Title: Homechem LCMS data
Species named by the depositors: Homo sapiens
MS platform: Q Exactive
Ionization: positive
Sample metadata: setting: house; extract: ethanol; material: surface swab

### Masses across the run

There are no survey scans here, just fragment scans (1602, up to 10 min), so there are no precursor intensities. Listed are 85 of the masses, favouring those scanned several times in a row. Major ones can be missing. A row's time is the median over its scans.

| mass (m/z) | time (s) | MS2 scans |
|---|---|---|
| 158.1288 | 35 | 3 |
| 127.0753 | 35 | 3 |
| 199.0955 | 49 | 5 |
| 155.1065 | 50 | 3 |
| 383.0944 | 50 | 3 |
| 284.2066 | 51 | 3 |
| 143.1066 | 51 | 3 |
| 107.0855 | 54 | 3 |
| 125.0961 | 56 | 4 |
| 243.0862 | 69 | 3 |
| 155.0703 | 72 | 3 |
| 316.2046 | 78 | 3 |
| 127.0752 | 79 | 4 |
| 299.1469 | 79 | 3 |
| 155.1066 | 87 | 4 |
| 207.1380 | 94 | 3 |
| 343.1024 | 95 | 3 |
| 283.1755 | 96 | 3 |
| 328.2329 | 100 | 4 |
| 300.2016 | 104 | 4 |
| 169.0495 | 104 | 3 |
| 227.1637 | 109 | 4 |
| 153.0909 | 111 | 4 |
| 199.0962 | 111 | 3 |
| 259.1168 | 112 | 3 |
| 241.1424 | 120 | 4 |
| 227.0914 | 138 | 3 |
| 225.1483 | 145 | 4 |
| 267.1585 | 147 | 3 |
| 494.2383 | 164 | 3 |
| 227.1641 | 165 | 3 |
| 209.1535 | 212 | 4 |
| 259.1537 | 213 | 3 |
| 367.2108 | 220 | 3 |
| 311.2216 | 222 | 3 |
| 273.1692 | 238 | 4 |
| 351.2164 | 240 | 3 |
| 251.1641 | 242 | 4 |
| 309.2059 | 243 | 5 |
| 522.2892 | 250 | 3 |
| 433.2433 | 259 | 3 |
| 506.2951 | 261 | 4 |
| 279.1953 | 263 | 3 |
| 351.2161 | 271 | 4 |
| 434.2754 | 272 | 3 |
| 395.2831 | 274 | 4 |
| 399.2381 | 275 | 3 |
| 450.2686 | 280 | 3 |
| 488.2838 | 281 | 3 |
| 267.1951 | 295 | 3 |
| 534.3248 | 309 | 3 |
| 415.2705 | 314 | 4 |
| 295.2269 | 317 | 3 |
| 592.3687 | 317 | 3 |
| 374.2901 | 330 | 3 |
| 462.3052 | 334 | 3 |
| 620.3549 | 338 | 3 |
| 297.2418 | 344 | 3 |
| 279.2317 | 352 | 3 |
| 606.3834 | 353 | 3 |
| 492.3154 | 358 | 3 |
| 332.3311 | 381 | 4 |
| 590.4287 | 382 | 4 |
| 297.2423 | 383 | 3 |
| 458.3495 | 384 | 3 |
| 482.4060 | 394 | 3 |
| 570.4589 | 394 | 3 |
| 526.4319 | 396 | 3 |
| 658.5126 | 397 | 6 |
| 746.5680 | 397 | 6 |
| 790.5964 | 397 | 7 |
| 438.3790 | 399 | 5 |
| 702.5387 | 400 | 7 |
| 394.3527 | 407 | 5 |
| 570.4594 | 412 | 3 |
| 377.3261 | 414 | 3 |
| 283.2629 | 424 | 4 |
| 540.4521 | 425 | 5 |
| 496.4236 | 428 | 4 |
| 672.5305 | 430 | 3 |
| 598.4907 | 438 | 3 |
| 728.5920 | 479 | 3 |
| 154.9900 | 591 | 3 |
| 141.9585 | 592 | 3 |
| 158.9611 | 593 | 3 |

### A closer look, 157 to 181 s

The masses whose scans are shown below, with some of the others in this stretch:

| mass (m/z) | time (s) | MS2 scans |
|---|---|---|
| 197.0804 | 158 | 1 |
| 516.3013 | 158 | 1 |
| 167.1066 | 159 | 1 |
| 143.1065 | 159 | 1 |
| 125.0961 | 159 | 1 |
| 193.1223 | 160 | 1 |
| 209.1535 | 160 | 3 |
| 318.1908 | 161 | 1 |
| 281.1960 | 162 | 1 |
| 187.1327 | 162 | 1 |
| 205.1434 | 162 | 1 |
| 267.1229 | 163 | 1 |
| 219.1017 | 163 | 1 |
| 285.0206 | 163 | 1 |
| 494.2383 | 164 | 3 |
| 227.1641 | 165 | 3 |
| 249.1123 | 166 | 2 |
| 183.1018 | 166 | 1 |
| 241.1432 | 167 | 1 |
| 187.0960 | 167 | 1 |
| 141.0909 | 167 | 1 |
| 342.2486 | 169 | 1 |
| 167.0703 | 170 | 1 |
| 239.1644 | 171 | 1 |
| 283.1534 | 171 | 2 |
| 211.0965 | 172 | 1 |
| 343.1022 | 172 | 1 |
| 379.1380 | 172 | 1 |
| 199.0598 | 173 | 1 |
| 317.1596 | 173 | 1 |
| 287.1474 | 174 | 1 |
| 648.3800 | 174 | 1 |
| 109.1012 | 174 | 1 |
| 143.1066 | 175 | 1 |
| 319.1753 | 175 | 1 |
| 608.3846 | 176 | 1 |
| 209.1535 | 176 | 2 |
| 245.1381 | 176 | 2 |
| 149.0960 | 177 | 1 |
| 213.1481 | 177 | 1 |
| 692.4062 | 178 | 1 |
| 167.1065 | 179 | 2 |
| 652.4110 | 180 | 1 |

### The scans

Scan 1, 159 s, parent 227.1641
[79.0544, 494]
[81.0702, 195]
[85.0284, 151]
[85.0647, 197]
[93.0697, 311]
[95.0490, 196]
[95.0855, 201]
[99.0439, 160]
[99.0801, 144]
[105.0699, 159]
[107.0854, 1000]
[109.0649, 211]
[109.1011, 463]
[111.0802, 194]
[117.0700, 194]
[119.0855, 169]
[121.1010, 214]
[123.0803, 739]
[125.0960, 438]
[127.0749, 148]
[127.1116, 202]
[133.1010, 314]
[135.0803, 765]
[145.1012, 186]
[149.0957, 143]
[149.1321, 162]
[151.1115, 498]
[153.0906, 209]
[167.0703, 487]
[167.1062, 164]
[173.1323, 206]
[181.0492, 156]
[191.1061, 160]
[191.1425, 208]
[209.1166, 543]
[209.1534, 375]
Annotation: Ion C13H23O3+, likely [M+H]+ of C13H22O3; structure open.
Annotated peaks:
79.0544 C6H7+
81.0702 C6H9+
85.0284 C4H5O2+
85.0647 C5H9O+
93.0697 C7H9+
95.0490 C6H7O+
95.0855 C7H11+
99.0439 C5H7O2+
99.0801 C6H11O+
105.0699 C8H9+
107.0854 C8H11+
109.0649 C7H9O+
109.1011 C8H13+
111.0802 C7H11O+
117.0700 C9H9+
119.0855 C9H11+
121.1010 C9H13+
123.0803 C8H11O+
127.0749 C7H11O2+
127.1116 C8H15O+
133.1010 C10H13+
145.1012 C11H13+
149.0957 C10H13O+
149.1321 C11H17+
151.1115 C10H15O+
153.0906 C9H13O2+
167.1062 C10H15O2+
173.1323 C13H17+
191.1425 C13H19O+
209.1534 C13H21O2+

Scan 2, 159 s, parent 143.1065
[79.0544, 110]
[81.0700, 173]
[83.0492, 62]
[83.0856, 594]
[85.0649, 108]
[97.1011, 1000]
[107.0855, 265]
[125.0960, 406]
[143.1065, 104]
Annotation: Composition C8H15O2+; not identified further.
Annotated peaks:
79.0544 C6H7+
81.0700 C6H9+
83.0492 C5H7O+
83.0856 C6H11+
85.0649 C5H9O+
97.1011 C7H13+
107.0855 C8H11+
143.1065 C8H15O2+ (precursor)

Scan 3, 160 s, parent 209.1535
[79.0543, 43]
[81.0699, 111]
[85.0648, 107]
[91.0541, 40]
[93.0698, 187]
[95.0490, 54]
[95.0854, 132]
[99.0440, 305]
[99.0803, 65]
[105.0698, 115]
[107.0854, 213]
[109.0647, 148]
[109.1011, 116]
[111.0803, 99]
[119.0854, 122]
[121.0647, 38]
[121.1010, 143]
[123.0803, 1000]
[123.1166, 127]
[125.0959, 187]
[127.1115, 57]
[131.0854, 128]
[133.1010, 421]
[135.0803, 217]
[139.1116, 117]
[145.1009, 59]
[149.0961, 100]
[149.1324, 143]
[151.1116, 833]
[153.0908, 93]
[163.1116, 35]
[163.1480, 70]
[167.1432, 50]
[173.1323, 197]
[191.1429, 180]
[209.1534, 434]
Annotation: Composition C13H21O2+; not identified further.
Annotated peaks:
79.0543 C6H7+
81.0699 C6H9+
85.0648 C5H9O+
93.0698 C7H9+
95.0490 C6H7O+
95.0854 C7H11+
99.0440 C5H7O2+
99.0803 C6H11O+
105.0698 C8H9+
107.0854 C8H11+
109.0647 C7H9O+
109.1011 C8H13+
111.0803 C7H11O+
119.0854 C9H11+
121.1010 C9H13+
123.0803 C8H11O+
123.1166 C9H15+
127.1115 C8H15O+
131.0854 C10H11+
133.1010 C10H13+
139.1116 C9H15O+
145.1009 C11H13+
149.0961 C10H13O+
149.1324 C11H17+
151.1116 C10H15O+
153.0908 C9H13O2+
163.1480 C12H19+
167.1432 C11H19O+
173.1323 C13H17+
191.1429 C13H19O+
209.1534 C13H21O2+ (precursor)

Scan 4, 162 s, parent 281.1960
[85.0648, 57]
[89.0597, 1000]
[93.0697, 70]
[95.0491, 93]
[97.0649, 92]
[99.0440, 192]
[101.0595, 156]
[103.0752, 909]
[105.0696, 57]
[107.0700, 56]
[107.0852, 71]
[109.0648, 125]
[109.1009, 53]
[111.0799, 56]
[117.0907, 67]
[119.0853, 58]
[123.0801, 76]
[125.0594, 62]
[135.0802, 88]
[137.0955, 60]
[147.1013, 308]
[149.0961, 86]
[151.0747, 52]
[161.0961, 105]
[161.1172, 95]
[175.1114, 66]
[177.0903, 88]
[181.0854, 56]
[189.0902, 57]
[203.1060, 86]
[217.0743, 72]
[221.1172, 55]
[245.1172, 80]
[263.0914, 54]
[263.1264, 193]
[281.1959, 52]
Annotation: Ion C13H29O6+, likely [M+H]+ of C13H28O6; structure open.
Annotated peaks:
85.0648 C5H9O+
89.0597 C4H9O2+
93.0697 C7H9+
95.0491 C6H7O+
97.0649 C6H9O+
99.0440 C5H7O2+
101.0595 C5H9O2+
103.0752 C5H11O2+
105.0696 C8H9+
107.0700 C4H11O3+
107.0852 C8H11+
109.0648 C7H9O+
109.1009 C8H13+
111.0799 C7H11O+
117.0907 C6H13O2+
119.0853 C9H11+
123.0801 C8H11O+
125.0594 C7H9O2+
137.0955 C9H13O+
147.1013 C7H15O3+
149.0961 C10H13O+
151.0747 C9H11O2+
161.1172 C8H17O3+
281.1959 C13H29O6+ (precursor)

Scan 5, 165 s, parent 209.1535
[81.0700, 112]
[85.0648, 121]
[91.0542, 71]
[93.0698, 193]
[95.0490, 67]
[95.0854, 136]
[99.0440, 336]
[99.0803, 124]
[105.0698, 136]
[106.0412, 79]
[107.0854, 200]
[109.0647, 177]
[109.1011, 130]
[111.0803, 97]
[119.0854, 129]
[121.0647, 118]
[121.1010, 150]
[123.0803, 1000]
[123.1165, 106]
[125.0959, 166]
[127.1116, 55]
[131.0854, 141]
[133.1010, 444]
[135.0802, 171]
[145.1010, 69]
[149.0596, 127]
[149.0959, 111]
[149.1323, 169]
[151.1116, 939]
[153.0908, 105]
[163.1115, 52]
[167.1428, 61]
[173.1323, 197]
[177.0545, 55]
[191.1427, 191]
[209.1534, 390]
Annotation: Composition C13H21O2+; not identified further.
Annotated peaks:
81.0700 C6H9+
85.0648 C5H9O+
91.0542 C7H7+
93.0698 C7H9+
95.0490 C6H7O+
95.0854 C7H11+
99.0440 C5H7O2+
99.0803 C6H11O+
105.0698 C8H9+
107.0854 C8H11+
109.0647 C7H9O+
109.1011 C8H13+
111.0803 C7H11O+
119.0854 C9H11+
121.0647 C8H9O+
121.1010 C9H13+
123.0803 C8H11O+
123.1165 C9H15+
127.1116 C8H15O+
131.0854 C10H11+
133.1010 C10H13+
145.1010 C11H13+
149.0959 C10H13O+
149.1323 C11H17+
151.1116 C10H15O+
153.0908 C9H13O2+
163.1115 C11H15O+
167.1428 C11H19O+
173.1323 C13H17+
191.1427 C13H19O+
209.1534 C13H21O2+ (precursor)

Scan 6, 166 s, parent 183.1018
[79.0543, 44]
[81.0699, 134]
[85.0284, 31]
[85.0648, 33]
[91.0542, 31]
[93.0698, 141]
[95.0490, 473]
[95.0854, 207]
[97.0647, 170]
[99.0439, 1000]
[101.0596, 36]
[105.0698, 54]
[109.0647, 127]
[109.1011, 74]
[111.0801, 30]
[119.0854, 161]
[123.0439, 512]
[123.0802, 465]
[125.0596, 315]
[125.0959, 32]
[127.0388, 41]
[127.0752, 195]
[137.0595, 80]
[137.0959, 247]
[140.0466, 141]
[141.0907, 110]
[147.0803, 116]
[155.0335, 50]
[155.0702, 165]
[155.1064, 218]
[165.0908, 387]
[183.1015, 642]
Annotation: Composition C10H15O3+; not identified further.
Annotated peaks:
79.0543 C6H7+
81.0699 C6H9+
93.0698 C7H9+
95.0490 C6H7O+
95.0854 C7H11+
97.0647 C6H9O+
99.0439 C5H7O2+
105.0698 C8H9+
109.0647 C7H9O+
109.1011 C8H13+
119.0854 C9H11+
123.0439 C7H7O2+
123.0802 C8H11O+
125.0596 C7H9O2+
127.0388 C6H7O3+
127.0752 C7H11O2+
137.0595 C8H9O2+
137.0959 C9H13O+
140.0466 C7H8O3+•
141.0907 C8H13O2+
147.0803 C10H11O+
155.0702 C8H11O3+
155.1064 C9H15O2+
165.0908 C10H13O2+
183.1015 C10H15O3+ (precursor)

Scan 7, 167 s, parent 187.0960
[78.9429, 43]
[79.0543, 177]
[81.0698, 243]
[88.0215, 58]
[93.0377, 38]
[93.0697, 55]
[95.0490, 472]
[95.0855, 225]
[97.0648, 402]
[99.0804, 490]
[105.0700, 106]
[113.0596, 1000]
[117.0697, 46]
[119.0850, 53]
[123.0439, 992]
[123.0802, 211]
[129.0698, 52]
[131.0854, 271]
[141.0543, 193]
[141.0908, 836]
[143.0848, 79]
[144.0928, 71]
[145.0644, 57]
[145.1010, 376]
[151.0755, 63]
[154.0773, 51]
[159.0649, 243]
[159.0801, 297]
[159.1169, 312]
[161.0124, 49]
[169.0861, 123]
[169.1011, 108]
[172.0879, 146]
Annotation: Ion C9H15O4+, likely [M+H]+ of C9H14O4; structure open.
Annotated peaks:
79.0543 C6H7+
81.0698 C6H9+
93.0697 C7H9+
95.0490 C6H7O+
95.0855 C7H11+
97.0648 C6H9O+
99.0804 C6H11O+
105.0700 C8H9+
113.0596 C6H9O2+
123.0439 C7H7O2+
123.0802 C8H11O+
141.0543 C7H9O3+
141.0908 C8H13O2+
151.0755 C9H11O2+
159.0649 C7H11O4+
169.0861 C9H13O3+

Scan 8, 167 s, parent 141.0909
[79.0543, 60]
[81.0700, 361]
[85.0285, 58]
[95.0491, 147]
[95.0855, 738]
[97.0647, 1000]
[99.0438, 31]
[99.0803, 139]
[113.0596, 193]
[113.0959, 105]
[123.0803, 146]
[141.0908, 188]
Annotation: Composition C8H13O2+; not identified further.
Annotated peaks:
79.0543 C6H7+
81.0700 C6H9+
85.0285 C4H5O2+
95.0491 C6H7O+
95.0855 C7H11+
97.0647 C6H9O+
99.0803 C6H11O+
113.0596 C6H9O2+
113.0959 C7H13O+
123.0803 C8H11O+
141.0908 C8H13O2+ (precursor)

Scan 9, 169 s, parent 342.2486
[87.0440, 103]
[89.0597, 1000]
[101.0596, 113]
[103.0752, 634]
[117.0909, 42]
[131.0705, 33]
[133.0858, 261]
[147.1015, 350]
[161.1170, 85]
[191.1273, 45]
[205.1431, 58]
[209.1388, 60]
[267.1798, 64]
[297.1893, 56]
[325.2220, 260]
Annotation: Ion C15H36NO7+, likely [M+NH4]+ of C15H32O7; structure open. Likely class: Organooxygen compounds.
Annotated peaks:
87.0440 C4H7O2+
89.0597 C4H9O2+
101.0596 C5H9O2+
103.0752 C5H11O2+
117.0909 C6H13O2+
133.0858 C6H13O3+
147.1015 C7H15O3+
161.1170 C8H17O3+
209.1388 C9H21O5+
267.1798 C12H27O6+
297.1893 C13H29O7+
325.2220 C15H33O7+

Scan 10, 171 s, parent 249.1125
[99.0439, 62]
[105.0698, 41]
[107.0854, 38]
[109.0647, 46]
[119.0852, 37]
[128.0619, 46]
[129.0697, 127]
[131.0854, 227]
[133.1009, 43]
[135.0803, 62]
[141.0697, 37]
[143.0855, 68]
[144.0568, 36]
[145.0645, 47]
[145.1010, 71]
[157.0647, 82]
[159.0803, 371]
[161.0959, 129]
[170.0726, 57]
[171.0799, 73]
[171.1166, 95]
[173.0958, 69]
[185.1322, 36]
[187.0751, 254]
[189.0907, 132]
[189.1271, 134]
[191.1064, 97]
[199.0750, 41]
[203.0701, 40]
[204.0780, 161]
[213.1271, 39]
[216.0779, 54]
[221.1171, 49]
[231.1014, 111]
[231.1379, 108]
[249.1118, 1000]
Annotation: Composition C14H17O4+; not identified further.
Annotated peaks:
99.0439 C5H7O2+
105.0698 C8H9+
107.0854 C8H11+
109.0647 C7H9O+
119.0852 C9H11+
128.0619 C10H8+•
129.0697 C10H9+
131.0854 C10H11+
133.1009 C10H13+
141.0697 C11H9+
143.0855 C11H11+
145.0645 C10H9O+
145.1010 C11H13+
157.0647 C11H9O+
159.0803 C11H11O+
161.0959 C11H13O+
170.0726 C12H10O+•
171.0799 C12H11O+
171.1166 C13H15+
173.0958 C12H13O+
187.0751 C12H11O2+
189.0907 C12H13O2+
191.1064 C12H15O2+
199.0750 C13H11O2+
203.0701 C12H11O3+
204.0780 C12H12O3+•
216.0779 C13H12O3+•
221.1171 C13H17O3+
231.1014 C14H15O3+
249.1118 C14H17O4+ (precursor)

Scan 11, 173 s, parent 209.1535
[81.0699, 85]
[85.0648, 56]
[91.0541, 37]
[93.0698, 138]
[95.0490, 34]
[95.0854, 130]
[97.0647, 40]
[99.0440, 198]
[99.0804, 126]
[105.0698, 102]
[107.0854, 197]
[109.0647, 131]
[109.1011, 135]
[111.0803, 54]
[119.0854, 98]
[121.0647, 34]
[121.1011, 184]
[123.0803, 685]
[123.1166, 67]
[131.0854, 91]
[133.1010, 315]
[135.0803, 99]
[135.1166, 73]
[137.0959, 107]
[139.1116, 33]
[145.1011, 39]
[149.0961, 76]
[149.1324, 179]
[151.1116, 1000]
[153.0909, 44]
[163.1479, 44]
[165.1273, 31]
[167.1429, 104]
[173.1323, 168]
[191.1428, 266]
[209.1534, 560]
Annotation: Composition C13H21O2+; not identified further.
Annotated peaks:
81.0699 C6H9+
85.0648 C5H9O+
93.0698 C7H9+
95.0854 C7H11+
99.0440 C5H7O2+
99.0804 C6H11O+
105.0698 C8H9+
107.0854 C8H11+
109.0647 C7H9O+
109.1011 C8H13+
111.0803 C7H11O+
119.0854 C9H11+
121.1011 C9H13+
123.0803 C8H11O+
123.1166 C9H15+
131.0854 C10H11+
133.1010 C10H13+
135.1166 C10H15+
137.0959 C9H13O+
149.0961 C10H13O+
149.1324 C11H17+
151.1116 C10H15O+
153.0909 C9H13O2+
163.1479 C12H19+
167.1429 C11H19O+
173.1323 C13H17+
191.1428 C13H19O+
209.1534 C13H21O2+ (precursor)

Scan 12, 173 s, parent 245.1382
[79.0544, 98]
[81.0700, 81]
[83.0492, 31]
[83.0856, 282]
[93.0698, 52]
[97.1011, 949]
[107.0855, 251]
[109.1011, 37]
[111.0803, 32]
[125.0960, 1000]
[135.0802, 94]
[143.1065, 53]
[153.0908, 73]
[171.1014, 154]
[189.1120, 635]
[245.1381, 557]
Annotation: Composition C12H21O5+; not identified further.
Annotated peaks:
79.0544 C6H7+
81.0700 C6H9+
83.0856 C6H11+
93.0698 C7H9+
97.1011 C7H13+
107.0855 C8H11+
143.1065 C8H15O2+
153.0908 C9H13O2+
171.1014 C9H15O3+
189.1120 C9H17O4+
245.1381 C12H21O5+ (precursor)

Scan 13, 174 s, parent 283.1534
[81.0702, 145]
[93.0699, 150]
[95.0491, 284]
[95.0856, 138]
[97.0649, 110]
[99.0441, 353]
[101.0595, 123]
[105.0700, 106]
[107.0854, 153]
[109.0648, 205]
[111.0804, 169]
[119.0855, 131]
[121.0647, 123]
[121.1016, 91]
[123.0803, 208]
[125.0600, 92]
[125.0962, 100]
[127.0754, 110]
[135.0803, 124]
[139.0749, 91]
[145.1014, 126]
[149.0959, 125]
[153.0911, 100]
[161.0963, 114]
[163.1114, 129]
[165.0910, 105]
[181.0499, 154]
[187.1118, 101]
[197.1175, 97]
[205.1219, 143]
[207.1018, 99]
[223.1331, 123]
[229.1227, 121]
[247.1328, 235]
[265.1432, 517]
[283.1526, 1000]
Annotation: Ion C15H23O5+, likely [M+H]+ of C15H22O5; structure open.
Annotated peaks:
81.0702 C6H9+
93.0699 C7H9+
95.0491 C6H7O+
95.0856 C7H11+
97.0649 C6H9O+
99.0441 C5H7O2+
101.0595 C5H9O2+
105.0700 C8H9+
107.0854 C8H11+
109.0648 C7H9O+
111.0804 C7H11O+
119.0855 C9H11+
121.0647 C8H9O+
121.1016 C9H13+
123.0803 C8H11O+
125.0600 C7H9O2+
127.0754 C7H11O2+
139.0749 C8H11O2+
145.1014 C11H13+
149.0959 C10H13O+
153.0911 C9H13O2+
161.0963 C11H13O+
163.1114 C11H15O+
165.0910 C10H13O2+
181.0499 C9H9O4+
187.1118 C13H15O+
197.1175 C11H17O3+
205.1219 C13H17O2+
207.1018 C12H15O3+
223.1331 C13H19O3+
229.1227 C15H17O2+
247.1328 C15H19O3+
265.1432 C15H21O4+
283.1526 C15H23O5+ (precursor)
Candidates for C15H22O5 [M+H]+, with the chance of each:
artemisinin, CC1CCC2C(C)C(=O)OC3OC4(C)CCC1C32OO4 (0.29)
CCC1C(=O)OC2OC3(C)CCC4CCCC1C42OO3 (0.07)
CC1COC2OC3(C)CCC4C(C)C(=O)CC1C24OO3 (0.06)
CC1CCC2CC(=O)OC3(C)OC4(C)CCC1C23OO4 (0.06)
CC12CC3OC4CCC(=O)OC4CC3OC1CCCO2 (0.05)
other (0.47)

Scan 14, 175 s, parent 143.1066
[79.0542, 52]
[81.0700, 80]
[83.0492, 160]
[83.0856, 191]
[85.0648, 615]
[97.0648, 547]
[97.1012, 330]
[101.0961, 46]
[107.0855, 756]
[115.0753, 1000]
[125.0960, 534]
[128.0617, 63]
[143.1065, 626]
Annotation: Ion C8H15O2+, likely [M+H]+ of C8H14O2; structure open.
Annotated peaks:
79.0542 C6H7+
81.0700 C6H9+
83.0492 C5H7O+
83.0856 C6H11+
85.0648 C5H9O+
97.0648 C6H9O+
97.1012 C7H13+
101.0961 C6H13O+
107.0855 C8H11+
115.0753 C6H11O2+
143.1065 C8H15O2+ (precursor)
Candidates for C8H14O2 [M+H]+, with the chance of each:
Ethyl 5-hexenoate, C=CCCCC(=O)OCC (0.20)
4-ethoxyhex-3-en-2-one, CCOC(=CC(C)=O)CC (0.09)
4-ethoxy-3-methylpent-3-en-2-one, CCOC(C)=C(C)C(C)=O (0.05)
2,4-Octanedione, CCCCC(=O)CC(C)=O (0.04)
3-ethoxyhex-3-en-2-one, CCC=C(OCC)C(C)=O (0.03)
other (0.59)

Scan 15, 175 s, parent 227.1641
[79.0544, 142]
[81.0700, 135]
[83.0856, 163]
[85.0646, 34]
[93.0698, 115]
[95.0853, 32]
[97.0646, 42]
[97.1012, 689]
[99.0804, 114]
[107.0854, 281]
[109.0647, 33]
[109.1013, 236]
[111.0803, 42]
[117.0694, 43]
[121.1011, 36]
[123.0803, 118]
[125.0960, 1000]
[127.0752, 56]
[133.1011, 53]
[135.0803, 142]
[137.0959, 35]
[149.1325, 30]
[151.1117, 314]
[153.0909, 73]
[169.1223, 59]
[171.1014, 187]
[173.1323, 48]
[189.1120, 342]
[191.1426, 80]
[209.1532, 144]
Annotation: Composition C13H23O3+; not identified further.
Annotated peaks:
79.0544 C6H7+
81.0700 C6H9+
83.0856 C6H11+
93.0698 C7H9+
97.0646 C6H9O+
97.1012 C7H13+
99.0804 C6H11O+
107.0854 C8H11+
109.1013 C8H13+
111.0803 C7H11O+
117.0694 C9H9+
123.0803 C8H11O+
127.0752 C7H11O2+
133.1011 C10H13+
151.1117 C10H15O+
153.0909 C9H13O2+
169.1223 C10H17O2+
171.1014 C9H15O3+
173.1323 C13H17+
191.1426 C13H19O+
209.1532 C13H21O2+

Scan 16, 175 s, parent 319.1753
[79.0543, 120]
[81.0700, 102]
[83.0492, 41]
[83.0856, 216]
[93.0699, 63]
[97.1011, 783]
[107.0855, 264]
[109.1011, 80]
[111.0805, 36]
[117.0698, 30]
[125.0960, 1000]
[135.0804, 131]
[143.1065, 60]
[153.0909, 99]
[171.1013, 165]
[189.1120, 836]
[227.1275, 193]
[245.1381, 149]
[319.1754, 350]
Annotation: Ion C15H27O7+, likely [M+H]+ of C15H26O7; structure open.
Annotated peaks:
79.0543 C6H7+
81.0700 C6H9+
83.0492 C5H7O+
83.0856 C6H11+
93.0699 C7H9+
97.1011 C7H13+
107.0855 C8H11+
109.1011 C8H13+
143.1065 C8H15O2+
153.0909 C9H13O2+
171.1013 C9H15O3+
189.1120 C9H17O4+
227.1275 C12H19O4+
245.1381 C12H21O5+
319.1754 C15H27O7+ (precursor)

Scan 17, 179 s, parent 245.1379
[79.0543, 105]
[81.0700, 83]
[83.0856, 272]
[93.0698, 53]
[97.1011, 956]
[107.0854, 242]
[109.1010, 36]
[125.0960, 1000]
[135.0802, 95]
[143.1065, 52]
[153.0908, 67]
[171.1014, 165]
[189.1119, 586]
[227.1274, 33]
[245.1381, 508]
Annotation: Composition C12H21O5+; not identified further.
Annotated peaks:
79.0543 C6H7+
81.0700 C6H9+
83.0856 C6H11+
93.0698 C7H9+
97.1011 C7H13+
107.0854 C8H11+
143.1065 C8H15O2+
153.0908 C9H13O2+
171.1014 C9H15O3+
189.1119 C9H17O4+
245.1381 C12H21O5+ (precursor)

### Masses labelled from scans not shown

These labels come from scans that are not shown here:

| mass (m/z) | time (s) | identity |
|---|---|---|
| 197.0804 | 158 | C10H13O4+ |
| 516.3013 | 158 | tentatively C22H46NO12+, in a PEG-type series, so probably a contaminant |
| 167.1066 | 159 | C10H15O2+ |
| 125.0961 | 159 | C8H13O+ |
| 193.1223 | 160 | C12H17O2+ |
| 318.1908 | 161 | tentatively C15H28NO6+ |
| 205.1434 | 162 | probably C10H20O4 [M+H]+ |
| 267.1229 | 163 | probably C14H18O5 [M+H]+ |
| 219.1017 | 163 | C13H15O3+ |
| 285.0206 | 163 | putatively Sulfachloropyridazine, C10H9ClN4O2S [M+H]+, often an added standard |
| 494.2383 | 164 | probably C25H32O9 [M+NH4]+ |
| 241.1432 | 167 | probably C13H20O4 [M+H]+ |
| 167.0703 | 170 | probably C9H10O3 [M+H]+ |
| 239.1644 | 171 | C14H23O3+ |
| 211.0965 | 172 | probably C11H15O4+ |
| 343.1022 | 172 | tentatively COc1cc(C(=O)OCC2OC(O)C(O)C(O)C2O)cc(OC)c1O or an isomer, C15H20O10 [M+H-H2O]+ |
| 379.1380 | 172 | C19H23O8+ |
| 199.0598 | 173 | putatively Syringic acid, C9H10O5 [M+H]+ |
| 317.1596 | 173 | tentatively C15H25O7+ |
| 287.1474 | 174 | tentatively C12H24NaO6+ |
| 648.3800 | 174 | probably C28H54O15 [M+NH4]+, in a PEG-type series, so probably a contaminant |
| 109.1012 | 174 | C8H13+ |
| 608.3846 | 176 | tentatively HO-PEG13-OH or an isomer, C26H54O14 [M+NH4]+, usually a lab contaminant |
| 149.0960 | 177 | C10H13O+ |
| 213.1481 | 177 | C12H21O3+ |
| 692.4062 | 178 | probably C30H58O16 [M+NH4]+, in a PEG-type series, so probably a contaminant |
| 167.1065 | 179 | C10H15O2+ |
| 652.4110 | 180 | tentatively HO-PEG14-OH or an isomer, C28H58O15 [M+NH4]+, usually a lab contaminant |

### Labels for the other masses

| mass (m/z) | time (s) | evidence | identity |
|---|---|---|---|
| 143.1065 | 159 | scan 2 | C8H15O2+ |
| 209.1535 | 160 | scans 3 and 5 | C13H21O2+ |
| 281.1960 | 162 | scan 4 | probably C13H28O6 [M+H]+ |
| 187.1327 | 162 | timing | probably [M+H-H2O]+ of the molecule that gives 205.1434 (C10H20O4) |
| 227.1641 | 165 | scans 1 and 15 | probably C13H22O3 [M+H]+ |
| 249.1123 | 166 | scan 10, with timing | probably [M+H-H2O]+ of the molecule that gives 267.1229 (C14H18O5) |
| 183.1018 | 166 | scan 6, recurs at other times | C10H15O3+ (perhaps background, or a peak's tail) |
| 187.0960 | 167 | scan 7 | probably C9H14O4 [M+H]+ |
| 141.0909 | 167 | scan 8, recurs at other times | C8H13O2+ (perhaps background, or a peak's tail) |
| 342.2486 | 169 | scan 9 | probably C15H32O7 [M+NH4]+ |
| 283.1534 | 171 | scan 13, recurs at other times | probably C15H22O5 [M+H]+ (perhaps background, or a peak's tail) |
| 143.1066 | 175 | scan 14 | probably C8H14O2 [M+H]+ |
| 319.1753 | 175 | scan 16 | probably C15H26O7 [M+H]+ |
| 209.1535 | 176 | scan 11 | C13H21O2+ |
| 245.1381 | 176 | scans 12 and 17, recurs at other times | C12H21O5+ (perhaps background, or a peak's tail) |

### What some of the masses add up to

- At 162 s, 2 masses probably come from one molecule, C10H20O4: 205.1434 [M+H]+ and 187.1327 [M+H-H2O]+.
- At 163 s, 2 masses probably come from one molecule, C14H18O5: 267.1229 [M+H]+ and 249.1123 [M+H-H2O]+.